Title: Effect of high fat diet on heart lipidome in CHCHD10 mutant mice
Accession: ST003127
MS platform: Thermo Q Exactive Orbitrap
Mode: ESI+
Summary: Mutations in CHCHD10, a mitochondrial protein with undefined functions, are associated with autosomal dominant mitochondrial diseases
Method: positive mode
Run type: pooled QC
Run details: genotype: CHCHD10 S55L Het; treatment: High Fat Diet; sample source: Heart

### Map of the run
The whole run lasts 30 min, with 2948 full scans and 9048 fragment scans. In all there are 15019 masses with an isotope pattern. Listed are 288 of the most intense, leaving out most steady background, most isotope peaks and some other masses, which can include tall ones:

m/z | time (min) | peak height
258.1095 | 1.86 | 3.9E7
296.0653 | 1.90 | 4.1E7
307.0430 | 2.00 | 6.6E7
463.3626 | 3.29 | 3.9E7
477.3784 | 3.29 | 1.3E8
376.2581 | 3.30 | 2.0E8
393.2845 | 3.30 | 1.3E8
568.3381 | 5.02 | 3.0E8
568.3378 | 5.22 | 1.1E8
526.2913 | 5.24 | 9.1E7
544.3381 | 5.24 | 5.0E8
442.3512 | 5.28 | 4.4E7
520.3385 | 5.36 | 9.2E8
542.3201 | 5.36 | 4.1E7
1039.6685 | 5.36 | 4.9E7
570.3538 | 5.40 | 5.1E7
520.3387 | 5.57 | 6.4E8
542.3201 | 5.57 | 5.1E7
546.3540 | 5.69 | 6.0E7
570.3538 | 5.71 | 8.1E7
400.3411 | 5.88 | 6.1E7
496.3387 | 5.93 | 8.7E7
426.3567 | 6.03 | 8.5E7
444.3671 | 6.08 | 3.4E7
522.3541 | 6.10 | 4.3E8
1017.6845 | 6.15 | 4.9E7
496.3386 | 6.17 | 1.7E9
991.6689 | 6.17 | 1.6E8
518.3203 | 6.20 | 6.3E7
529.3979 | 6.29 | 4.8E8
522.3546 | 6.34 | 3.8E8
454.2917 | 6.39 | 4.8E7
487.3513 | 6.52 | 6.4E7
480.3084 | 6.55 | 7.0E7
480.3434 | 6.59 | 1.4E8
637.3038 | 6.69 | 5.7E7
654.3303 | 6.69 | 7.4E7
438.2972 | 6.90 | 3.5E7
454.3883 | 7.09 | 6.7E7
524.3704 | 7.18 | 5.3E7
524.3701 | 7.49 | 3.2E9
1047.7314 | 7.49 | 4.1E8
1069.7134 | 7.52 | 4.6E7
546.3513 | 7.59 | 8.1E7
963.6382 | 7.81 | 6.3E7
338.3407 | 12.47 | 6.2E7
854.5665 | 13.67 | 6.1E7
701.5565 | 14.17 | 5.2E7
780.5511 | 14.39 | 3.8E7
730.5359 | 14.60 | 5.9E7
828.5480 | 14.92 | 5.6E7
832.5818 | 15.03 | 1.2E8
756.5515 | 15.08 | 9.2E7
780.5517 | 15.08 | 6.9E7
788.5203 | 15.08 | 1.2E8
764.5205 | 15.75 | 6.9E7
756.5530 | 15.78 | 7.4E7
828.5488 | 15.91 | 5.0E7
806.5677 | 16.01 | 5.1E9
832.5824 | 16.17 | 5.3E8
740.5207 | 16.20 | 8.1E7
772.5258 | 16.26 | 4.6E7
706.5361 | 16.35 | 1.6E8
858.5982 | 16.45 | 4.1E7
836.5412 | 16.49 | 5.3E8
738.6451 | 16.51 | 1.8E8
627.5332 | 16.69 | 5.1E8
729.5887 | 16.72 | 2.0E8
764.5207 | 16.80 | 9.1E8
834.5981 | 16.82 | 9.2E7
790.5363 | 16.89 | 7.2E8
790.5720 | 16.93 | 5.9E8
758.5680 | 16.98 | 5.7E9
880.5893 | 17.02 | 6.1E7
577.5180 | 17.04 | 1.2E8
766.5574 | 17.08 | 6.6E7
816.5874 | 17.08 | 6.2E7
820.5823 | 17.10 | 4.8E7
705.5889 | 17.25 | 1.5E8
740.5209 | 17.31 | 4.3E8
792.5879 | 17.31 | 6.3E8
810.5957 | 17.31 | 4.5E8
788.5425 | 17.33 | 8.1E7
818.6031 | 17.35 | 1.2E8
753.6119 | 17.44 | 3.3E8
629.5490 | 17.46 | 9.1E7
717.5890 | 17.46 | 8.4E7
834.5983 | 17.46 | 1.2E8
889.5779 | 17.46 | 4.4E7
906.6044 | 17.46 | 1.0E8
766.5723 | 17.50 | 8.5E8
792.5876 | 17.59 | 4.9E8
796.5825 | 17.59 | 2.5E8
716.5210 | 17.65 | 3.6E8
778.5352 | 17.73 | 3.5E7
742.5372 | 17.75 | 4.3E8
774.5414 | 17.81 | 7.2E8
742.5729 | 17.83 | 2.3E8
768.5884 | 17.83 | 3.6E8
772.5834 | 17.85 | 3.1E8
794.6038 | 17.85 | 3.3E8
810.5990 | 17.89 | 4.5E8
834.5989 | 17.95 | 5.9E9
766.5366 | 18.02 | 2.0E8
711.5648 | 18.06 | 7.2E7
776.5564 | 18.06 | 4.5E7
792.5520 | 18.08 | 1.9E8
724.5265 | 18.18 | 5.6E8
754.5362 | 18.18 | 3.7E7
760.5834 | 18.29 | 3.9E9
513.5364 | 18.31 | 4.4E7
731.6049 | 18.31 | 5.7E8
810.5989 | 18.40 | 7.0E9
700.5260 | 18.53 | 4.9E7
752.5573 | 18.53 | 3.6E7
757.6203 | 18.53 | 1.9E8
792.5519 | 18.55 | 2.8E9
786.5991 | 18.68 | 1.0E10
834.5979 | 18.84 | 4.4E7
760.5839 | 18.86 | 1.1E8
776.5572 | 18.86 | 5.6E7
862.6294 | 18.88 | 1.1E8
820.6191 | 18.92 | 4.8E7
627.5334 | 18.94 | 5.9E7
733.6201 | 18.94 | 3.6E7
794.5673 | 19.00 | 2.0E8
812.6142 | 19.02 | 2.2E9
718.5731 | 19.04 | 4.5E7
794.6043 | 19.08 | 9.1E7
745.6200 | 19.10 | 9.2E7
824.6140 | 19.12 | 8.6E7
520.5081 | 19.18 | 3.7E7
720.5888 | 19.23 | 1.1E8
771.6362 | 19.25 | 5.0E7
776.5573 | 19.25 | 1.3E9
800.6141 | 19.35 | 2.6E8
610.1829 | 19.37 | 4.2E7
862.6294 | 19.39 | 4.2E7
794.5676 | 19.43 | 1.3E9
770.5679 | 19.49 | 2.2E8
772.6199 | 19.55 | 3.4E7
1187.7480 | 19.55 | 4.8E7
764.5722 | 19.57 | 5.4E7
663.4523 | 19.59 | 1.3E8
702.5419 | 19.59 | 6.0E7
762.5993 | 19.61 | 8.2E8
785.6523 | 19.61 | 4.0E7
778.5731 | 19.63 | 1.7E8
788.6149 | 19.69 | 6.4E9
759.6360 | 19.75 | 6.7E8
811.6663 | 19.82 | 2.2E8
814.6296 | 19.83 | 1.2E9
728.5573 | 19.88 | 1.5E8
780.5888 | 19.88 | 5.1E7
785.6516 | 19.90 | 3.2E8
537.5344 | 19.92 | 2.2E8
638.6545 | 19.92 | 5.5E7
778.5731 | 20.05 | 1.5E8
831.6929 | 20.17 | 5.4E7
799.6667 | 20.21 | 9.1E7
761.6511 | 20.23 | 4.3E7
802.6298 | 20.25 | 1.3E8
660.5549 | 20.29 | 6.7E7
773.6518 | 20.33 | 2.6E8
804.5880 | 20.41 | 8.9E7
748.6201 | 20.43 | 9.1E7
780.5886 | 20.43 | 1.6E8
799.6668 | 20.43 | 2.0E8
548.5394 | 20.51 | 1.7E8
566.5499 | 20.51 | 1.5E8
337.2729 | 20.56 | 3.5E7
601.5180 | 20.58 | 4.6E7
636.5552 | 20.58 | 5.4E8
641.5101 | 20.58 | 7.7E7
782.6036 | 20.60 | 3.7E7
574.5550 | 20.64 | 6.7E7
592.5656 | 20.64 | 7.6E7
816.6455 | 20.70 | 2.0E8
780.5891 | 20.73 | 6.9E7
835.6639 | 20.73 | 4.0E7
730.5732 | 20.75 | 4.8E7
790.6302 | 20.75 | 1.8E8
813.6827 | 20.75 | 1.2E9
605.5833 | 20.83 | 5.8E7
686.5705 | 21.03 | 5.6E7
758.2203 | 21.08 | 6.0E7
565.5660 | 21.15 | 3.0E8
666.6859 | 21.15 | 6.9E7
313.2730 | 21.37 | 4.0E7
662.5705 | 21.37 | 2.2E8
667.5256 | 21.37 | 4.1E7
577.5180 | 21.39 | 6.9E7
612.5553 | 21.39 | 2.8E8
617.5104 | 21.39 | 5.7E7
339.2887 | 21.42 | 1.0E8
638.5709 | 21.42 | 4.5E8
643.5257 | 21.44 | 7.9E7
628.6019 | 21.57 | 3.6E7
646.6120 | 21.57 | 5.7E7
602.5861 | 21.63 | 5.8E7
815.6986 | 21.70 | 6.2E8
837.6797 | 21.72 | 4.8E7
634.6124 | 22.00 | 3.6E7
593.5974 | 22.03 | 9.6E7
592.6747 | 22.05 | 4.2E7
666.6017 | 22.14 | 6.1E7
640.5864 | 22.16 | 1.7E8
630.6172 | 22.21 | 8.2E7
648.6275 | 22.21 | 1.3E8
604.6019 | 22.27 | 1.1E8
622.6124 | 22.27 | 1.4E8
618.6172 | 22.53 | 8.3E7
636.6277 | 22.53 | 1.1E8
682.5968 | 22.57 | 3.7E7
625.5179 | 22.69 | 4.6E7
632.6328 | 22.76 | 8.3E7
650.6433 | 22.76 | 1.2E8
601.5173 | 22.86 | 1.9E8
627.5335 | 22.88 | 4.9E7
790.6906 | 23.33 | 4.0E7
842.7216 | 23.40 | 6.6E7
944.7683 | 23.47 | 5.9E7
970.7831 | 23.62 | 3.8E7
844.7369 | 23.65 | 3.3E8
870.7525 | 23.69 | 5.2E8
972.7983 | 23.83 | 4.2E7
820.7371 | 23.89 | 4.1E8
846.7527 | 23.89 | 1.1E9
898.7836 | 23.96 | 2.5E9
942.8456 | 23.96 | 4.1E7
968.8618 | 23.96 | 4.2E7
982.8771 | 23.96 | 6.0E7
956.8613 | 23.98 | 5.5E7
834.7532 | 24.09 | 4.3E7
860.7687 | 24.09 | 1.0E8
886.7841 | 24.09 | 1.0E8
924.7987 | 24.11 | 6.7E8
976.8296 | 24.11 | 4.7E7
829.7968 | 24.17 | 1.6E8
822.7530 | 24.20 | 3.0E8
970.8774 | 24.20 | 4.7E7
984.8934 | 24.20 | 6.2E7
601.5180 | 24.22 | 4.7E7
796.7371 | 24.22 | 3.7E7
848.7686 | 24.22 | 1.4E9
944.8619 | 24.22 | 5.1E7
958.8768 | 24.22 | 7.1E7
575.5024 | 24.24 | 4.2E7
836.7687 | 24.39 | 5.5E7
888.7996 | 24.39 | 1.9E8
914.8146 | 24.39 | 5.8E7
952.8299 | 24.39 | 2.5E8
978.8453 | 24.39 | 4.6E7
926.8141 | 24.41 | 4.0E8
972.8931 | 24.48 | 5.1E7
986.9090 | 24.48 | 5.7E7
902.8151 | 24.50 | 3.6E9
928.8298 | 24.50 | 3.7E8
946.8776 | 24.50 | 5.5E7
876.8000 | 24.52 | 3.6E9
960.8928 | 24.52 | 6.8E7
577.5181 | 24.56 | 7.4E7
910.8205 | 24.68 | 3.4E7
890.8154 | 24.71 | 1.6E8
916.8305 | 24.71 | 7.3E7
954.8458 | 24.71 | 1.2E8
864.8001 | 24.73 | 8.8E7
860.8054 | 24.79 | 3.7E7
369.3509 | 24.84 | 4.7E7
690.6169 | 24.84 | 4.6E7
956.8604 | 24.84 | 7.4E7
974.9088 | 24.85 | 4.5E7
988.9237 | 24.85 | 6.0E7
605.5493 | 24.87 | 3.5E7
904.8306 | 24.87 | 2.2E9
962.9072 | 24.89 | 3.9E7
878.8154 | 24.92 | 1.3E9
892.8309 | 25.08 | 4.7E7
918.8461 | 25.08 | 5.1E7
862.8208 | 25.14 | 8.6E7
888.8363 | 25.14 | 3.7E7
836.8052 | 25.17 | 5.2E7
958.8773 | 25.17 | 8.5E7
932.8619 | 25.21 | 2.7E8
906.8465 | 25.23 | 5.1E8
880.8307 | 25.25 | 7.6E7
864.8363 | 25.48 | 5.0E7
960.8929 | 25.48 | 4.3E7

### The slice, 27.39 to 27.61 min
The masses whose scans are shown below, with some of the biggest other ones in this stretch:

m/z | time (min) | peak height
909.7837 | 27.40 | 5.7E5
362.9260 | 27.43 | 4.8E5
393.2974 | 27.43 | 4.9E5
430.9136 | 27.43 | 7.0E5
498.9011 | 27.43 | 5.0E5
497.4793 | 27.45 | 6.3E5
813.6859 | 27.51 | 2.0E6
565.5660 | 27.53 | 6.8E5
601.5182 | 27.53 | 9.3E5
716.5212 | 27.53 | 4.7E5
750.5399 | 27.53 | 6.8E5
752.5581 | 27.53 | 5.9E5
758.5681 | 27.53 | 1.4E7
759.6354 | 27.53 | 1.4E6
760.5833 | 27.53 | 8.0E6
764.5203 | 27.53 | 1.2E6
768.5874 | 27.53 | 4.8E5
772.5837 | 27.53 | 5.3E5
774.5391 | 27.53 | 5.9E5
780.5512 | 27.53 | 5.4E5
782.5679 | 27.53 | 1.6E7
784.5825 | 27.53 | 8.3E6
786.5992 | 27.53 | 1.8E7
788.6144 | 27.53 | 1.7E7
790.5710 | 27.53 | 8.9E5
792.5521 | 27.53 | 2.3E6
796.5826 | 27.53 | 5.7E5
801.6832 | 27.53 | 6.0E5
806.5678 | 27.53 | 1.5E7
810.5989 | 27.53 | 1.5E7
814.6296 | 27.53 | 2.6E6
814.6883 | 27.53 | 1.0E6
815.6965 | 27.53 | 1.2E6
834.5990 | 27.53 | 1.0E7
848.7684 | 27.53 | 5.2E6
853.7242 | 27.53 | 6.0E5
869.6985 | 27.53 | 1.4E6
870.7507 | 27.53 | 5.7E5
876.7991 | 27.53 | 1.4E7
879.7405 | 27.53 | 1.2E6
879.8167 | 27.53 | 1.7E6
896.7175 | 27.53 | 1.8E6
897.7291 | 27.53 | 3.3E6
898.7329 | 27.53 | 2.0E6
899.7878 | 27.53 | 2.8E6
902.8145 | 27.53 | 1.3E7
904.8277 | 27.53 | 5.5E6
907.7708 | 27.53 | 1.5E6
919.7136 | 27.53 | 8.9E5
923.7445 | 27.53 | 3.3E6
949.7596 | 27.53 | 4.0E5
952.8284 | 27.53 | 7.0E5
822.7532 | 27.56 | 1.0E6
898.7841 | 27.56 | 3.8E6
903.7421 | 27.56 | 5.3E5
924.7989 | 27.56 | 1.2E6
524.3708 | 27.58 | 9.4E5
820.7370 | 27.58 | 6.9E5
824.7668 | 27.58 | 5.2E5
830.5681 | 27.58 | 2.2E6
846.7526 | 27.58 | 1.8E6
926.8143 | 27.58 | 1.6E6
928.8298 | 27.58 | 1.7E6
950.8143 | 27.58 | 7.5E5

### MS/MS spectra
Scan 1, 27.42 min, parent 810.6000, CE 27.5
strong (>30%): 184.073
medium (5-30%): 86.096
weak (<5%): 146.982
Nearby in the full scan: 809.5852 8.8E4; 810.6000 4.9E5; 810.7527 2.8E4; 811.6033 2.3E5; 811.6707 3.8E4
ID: Likely formula C46H84NO8P ([M+H]+, ion C46H85NO8P+). Likely class: Glycerophospholipids.
Assigned peaks: 86.096: C5H12N+

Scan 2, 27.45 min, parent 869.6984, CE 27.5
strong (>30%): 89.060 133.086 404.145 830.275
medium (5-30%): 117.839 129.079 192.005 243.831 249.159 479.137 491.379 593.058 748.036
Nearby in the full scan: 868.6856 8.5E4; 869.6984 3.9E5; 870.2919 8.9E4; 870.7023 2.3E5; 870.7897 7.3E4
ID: Ion formula C53H98KO6+; adduct and structure open. This ion alone may not settle the call.

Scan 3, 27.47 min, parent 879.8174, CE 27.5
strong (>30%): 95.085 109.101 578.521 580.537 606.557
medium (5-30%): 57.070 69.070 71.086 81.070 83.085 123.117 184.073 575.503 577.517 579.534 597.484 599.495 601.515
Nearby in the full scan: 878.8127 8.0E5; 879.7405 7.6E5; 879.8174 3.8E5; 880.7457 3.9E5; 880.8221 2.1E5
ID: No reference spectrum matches. Formula: undetermined. Fragments with one fitting formula: 123.117 C9H15+, 109.101 C8H13+, 95.085 C7H11+, 83.085 C6H11+, 81.070 C6H9+, 71.086 C5H11+, 69.070 C5H9+, 57.070 C4H9+. The spectrum may be mixed.

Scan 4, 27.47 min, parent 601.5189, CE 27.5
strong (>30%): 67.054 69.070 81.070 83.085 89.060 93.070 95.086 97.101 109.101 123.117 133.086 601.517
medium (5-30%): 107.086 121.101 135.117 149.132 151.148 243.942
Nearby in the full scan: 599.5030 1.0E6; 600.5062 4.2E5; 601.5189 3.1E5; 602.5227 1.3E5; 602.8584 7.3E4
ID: Likely formula C39H70O5 ([M+H-H2O]+, ion C39H69O4+). Likely class: Glycerolipids.
Assigned peaks: 601.517: C39H69O4+ precursor; 151.148: C11H19+; 149.132: C11H17+; 135.117: C10H15+; 123.117: C9H15+; 121.101: C9H13+; 109.101: C8H13+; 107.086: C8H11+; 97.101: C7H13+; 95.086: C7H11+; 93.070: C7H9+; 83.085: C6H11+; 81.070: C6H9+; 69.070: C5H9+; 67.054: C5H7+

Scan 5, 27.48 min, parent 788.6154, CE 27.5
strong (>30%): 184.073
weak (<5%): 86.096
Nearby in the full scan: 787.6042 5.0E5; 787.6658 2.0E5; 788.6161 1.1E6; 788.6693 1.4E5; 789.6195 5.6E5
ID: Likely formula C44H86NO8P ([M+H]+, ion C44H87NO8P+). Likely class: Glycerophospholipids.

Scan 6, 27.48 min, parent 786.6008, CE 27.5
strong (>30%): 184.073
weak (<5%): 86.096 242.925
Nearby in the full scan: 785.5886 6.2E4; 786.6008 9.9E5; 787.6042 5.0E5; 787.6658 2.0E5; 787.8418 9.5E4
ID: Ion formula C44H85NO8P+; adduct and structure open. Likely class: Glycerophospholipids.

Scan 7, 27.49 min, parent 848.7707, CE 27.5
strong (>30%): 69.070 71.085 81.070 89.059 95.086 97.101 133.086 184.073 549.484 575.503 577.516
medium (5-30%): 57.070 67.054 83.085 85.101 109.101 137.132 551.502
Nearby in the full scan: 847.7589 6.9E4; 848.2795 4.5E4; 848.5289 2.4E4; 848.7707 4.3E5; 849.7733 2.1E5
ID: Appears at about the same time as scan 2, and together they fit one molecule, C53H98O6, as [M+K]+ there and [M+NH4]+ here. [M+NH4]+ of TG 50:2, C53H98O6 (rule-based lipid annotation).
Assigned peaks: 577.516: C37H69O4+; 575.503: C37H67O4+; 551.502: C35H67O4+; 137.132: C10H17+; 109.101: C8H13+; 97.101: C7H13+; 95.086: C7H11+; 85.101: C6H13+; 83.085: C6H11+; 81.070: C6H9+; 71.085: C5H11+; 69.070: C5H9+; 67.054: C5H7+; 57.070: C4H9+

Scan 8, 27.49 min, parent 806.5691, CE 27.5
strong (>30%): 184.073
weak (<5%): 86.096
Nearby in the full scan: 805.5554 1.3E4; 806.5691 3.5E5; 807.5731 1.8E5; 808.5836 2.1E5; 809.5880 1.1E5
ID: Level 3: PC 38:6 | C46H80NO8P | [M+H]+.

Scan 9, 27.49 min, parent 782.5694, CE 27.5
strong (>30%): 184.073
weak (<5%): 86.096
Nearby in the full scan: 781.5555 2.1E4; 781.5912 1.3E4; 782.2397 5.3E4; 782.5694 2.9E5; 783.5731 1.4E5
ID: Likely formula C44H80NO8P ([M+H]+, ion C44H81NO8P+). Likely class: Glycerophospholipids.
Assigned peaks: 86.096: C5H12N+

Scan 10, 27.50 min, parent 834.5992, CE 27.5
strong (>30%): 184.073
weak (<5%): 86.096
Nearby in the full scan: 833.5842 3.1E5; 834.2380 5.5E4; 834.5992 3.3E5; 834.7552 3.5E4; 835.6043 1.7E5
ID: [M+H]+ of PC 40:6, C48H84NO8P.
Assigned peaks: 86.096: C5H12N+

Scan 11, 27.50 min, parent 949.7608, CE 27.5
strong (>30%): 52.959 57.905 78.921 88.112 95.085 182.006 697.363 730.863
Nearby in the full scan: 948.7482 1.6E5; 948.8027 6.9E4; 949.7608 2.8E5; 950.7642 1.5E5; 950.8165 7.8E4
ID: Ion formula C59H106KO6+; adduct and structure open. This ion alone may not settle the call. Some main peaks are unassigned, so the spectrum may be mixed.

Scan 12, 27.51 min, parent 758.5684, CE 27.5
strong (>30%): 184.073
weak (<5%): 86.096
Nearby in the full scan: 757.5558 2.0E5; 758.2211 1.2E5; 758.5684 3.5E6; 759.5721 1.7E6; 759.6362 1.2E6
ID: [M+H]+ of PC 34:2, C42H80NO8P (rule-based lipid annotation). Sum composition; the individual chains are not resolved.

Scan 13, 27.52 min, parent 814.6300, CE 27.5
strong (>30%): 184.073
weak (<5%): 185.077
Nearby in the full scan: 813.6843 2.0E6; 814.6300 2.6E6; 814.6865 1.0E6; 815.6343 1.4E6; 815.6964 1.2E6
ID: Level 3: PC 38:2 | C46H88NO8P | [M+H]+. Only the total of carbons and double bonds is known.

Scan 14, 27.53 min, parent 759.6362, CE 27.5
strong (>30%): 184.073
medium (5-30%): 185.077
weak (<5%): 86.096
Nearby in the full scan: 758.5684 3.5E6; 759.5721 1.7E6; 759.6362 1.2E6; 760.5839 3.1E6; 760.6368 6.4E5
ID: [M+H]+ of SM 38:1;O2, C43H87N2O6P.

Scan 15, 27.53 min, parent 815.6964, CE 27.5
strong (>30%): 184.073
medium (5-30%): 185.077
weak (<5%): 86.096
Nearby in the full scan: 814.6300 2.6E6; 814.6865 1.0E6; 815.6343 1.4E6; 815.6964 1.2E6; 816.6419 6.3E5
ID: [M+H]+ of SM 42:1;O2, C47H95N2O6P.

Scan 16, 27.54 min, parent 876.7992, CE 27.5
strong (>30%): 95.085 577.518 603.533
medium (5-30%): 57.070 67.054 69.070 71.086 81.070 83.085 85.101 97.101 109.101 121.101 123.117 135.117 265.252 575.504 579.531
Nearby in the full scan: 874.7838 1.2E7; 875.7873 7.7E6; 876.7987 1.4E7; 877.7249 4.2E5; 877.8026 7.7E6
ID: Lipid: TG 52:2 (C55H102O6, [M+NH4]+). Sum composition; the individual chains are not resolved.
Assigned peaks: 603.533: C39H71O4+; 577.518: C37H69O4+; 575.504: C37H67O4+; 265.252: C18H33O+; 135.117: C10H15+; 123.117: C9H15+; 121.101: C9H13+; 109.101: C8H13+; 97.101: C7H13+; 95.085: C7H11+; 85.101: C6H13+; 83.085: C6H11+; 81.070: C6H9+; 71.086: C5H11+; 69.070: C5H9+; 67.054: C5H7+; 57.070: C4H9+

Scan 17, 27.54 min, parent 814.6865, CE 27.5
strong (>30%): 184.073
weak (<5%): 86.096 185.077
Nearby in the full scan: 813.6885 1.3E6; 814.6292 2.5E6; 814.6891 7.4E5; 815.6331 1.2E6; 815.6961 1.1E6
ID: [M+H]+ of SM 42:2;O2, C47H93N2O6P. What was isolated is the M+1 isotope of that ion. The spectrum may be mixed.

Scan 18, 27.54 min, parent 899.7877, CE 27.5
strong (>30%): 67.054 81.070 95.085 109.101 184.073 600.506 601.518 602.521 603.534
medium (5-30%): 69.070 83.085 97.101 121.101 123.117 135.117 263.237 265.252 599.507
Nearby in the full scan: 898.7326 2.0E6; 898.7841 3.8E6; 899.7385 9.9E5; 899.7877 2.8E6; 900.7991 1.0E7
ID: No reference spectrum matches. Formula: undetermined. Fragments with one fitting formula: 135.117 C10H15+, 123.117 C9H15+, 121.101 C9H13+, 109.101 C8H13+, 97.101 C7H13+, 95.085 C7H11+, 83.085 C6H11+, 81.070 C6H9+, 69.070 C5H9+, 67.054 C5H7+.

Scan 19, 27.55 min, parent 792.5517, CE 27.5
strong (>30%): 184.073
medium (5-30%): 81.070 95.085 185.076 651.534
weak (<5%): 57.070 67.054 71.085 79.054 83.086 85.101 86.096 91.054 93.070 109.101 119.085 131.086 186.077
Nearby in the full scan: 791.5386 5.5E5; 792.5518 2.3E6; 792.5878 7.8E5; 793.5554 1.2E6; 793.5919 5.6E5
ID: Best ion formula, uncertain: C45H79NO8P+. Likely class: Glycerophospholipids.
Assigned peaks: 651.534: C43H71O4+; 95.085: C7H11+; 93.070: C7H9+; 86.096: C5H12N+; 81.070: C6H9+; 71.085: C5H11+

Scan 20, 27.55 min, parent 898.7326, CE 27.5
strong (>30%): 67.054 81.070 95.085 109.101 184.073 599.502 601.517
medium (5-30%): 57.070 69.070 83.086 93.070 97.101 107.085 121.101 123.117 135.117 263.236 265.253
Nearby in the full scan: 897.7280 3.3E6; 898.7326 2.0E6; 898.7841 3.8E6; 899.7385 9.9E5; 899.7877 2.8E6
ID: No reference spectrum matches. Formula: undetermined. Fragments with one fitting formula: 135.117 C10H15+, 123.117 C9H15+, 121.101 C9H13+, 109.101 C8H13+, 107.085 C8H11+, 97.101 C7H13+, 95.085 C7H11+, 93.070 C7H9+, 83.086 C6H11+, 81.070 C6H9+, 69.070 C5H9+, 67.054 C5H7+, 57.070 C4H9+. The spectrum may be mixed.

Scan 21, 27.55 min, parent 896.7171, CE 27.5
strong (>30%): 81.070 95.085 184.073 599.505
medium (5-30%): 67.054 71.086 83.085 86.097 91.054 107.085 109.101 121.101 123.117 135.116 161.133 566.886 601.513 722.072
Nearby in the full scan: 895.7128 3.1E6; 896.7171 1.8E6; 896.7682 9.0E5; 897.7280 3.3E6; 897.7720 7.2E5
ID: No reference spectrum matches. Formula: undetermined. Fragments with one fitting formula: 135.116 C10H15+, 123.117 C9H15+, 121.101 C9H13+, 109.101 C8H13+, 107.085 C8H11+, 95.085 C7H11+, 91.054 C7H7+, 86.097 C5H12N+, 83.085 C6H11+, 81.070 C6H9+, 71.086 C5H11+, 67.054 C5H7+.

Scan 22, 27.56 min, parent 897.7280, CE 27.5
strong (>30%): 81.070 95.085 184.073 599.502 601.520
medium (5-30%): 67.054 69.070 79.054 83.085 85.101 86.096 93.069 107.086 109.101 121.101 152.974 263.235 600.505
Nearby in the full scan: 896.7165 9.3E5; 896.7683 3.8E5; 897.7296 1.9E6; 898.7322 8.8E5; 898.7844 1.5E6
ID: Comes out with scan 16, and together they fit one molecule, C55H102O6, as [M+NH4]+ there and [M+K]+ here. Without that clue: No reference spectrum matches. Formula: undetermined. Fragments with one fitting formula: 121.101 C9H13+, 109.101 C8H13+, 95.085 C7H11+, 93.069 C7H9+, 86.096 C5H12N+, 85.101 C6H13+, 83.085 C6H11+, 81.070 C6H9+, 79.054 C6H7+, 69.070 C5H9+, 67.054 C5H7+.

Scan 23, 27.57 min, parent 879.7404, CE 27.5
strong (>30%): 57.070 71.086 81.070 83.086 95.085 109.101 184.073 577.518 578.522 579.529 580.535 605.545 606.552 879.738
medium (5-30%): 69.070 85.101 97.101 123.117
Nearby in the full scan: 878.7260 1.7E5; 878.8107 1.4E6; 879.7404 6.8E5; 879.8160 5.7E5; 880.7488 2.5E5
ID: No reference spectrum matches. Formula: undetermined. Fragments with one fitting formula: 123.117 C9H15+, 109.101 C8H13+, 97.101 C7H13+, 95.085 C7H11+, 85.101 C6H13+, 83.086 C6H11+, 81.070 C6H9+, 71.086 C5H11+, 69.070 C5H9+, 57.070 C4H9+.

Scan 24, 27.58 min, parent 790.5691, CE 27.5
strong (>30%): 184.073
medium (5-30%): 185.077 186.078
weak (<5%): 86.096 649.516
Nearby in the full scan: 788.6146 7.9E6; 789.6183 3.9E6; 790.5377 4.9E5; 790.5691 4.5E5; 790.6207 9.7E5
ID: [M+H]+ of PC O-38:7, C46H80NO7P.

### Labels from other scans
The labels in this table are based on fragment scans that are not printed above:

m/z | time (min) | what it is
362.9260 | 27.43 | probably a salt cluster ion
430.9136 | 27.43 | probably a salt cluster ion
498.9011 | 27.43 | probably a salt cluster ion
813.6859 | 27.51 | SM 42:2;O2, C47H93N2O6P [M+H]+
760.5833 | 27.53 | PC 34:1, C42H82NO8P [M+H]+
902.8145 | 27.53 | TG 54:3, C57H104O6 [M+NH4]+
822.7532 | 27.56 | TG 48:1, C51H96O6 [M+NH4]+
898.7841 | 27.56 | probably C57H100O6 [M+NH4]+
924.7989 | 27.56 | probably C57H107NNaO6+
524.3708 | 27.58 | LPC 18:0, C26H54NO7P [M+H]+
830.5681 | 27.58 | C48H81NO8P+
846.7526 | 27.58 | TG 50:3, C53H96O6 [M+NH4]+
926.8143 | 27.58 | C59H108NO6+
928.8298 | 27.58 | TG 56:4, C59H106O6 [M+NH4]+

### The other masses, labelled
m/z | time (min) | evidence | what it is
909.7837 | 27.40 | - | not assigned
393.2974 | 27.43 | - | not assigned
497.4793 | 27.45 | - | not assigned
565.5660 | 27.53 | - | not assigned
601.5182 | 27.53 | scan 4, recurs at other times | probably C39H70O5 [M+H-H2O]+ (perhaps background, or a peak's tail)
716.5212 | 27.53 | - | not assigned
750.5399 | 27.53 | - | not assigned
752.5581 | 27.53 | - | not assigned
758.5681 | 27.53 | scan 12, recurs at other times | PC 34:2, C42H80NO8P [M+H]+ (perhaps background, or a peak's tail)
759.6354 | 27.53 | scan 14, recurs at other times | SM 38:1;O2, C43H87N2O6P [M+H]+ (perhaps background, or a peak's tail)
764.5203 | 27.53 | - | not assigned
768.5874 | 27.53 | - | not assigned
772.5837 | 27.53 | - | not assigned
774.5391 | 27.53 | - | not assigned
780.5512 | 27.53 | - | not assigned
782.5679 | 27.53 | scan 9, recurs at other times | probably C44H80NO8P [M+H]+ (perhaps background, or a peak's tail)
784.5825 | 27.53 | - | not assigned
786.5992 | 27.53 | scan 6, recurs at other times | C44H85NO8P+ (perhaps background, or a peak's tail)
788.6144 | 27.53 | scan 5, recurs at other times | probably C44H86NO8P [M+H]+ (perhaps background, or a peak's tail)
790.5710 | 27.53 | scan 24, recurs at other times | PC O-38:7, C46H80NO7P [M+H]+ (perhaps background, or a peak's tail)
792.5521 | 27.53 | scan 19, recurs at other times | tentatively C45H79NO8P+ (perhaps background, or a peak's tail)
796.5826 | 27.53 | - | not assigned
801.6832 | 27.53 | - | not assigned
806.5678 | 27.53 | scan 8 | PC 38:6, C46H80NO8P [M+H]+
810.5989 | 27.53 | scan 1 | probably C46H84NO8P [M+H]+
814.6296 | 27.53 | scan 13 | PC 38:2, C46H88NO8P [M+H]+
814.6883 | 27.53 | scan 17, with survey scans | probably an isotope peak of 813.6859
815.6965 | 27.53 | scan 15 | SM 42:1;O2, C47H95N2O6P [M+H]+
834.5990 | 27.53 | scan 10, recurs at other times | PC 40:6, C48H84NO8P [M+H]+ (perhaps background, or a peak's tail)
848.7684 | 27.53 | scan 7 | TG 50:2, C53H98O6 [M+NH4]+
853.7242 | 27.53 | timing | probably [M+Na]+ of the molecule that gives 848.7684 (TG 50:2)
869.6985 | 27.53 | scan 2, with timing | probably [M+K]+ of the molecule that gives 848.7684 (TG 50:2)
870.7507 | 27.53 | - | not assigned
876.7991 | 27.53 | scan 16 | TG 52:2, C55H102O6 [M+NH4]+
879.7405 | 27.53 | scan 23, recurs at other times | not assigned (perhaps background, or a peak's tail)
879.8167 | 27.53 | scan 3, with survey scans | probably an isotope peak of 876.7991
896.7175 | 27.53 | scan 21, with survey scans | probably an isotope peak of 895.7137
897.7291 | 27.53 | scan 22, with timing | probably [M+K]+ of the molecule that gives 876.7991 (TG 52:2)
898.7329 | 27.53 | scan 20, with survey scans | probably an isotope peak of 897.7291
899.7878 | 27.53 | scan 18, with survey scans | probably an isotope peak of 898.7841
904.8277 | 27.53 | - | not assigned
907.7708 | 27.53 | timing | probably [M+Na]+ of the molecule that gives 902.8145 (TG 54:3)
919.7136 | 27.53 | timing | probably [M+K]+ of the molecule that gives 898.7841 (C57H100O6)
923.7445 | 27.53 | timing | probably [M+K]+ of the molecule that gives 902.8145 (TG 54:3)
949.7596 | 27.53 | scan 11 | probably C59H106KO6+ (the spectrum may be mixed)
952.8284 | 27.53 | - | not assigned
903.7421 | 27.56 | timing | probably [M+Na]+ of the molecule that gives 898.7841 (C57H100O6)
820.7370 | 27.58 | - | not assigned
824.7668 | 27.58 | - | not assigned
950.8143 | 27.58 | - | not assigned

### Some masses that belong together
- At 27.53 min, 2 masses probably come from one molecule, TG 52:2 (C55H102O6): 876.7991 [M+NH4]+ and 897.7291 [M+K]+.
- At 27.53 min, 3 masses probably come from one molecule, TG 50:2 (C53H98O6): 848.7684 [M+NH4]+, 853.7242 [M+Na]+ and 869.6985 [M+K]+.
- At 27.53 min, 3 masses probably come from one molecule, TG 54:3 (C57H104O6): 902.8145 [M+NH4]+, 907.7708 [M+Na]+ and 923.7445 [M+K]+.
- At 27.56 min, 3 masses probably come from one molecule, C57H100O6: 898.7841 [M+NH4]+, 903.7421 [M+Na]+ and 919.7136 [M+K]+.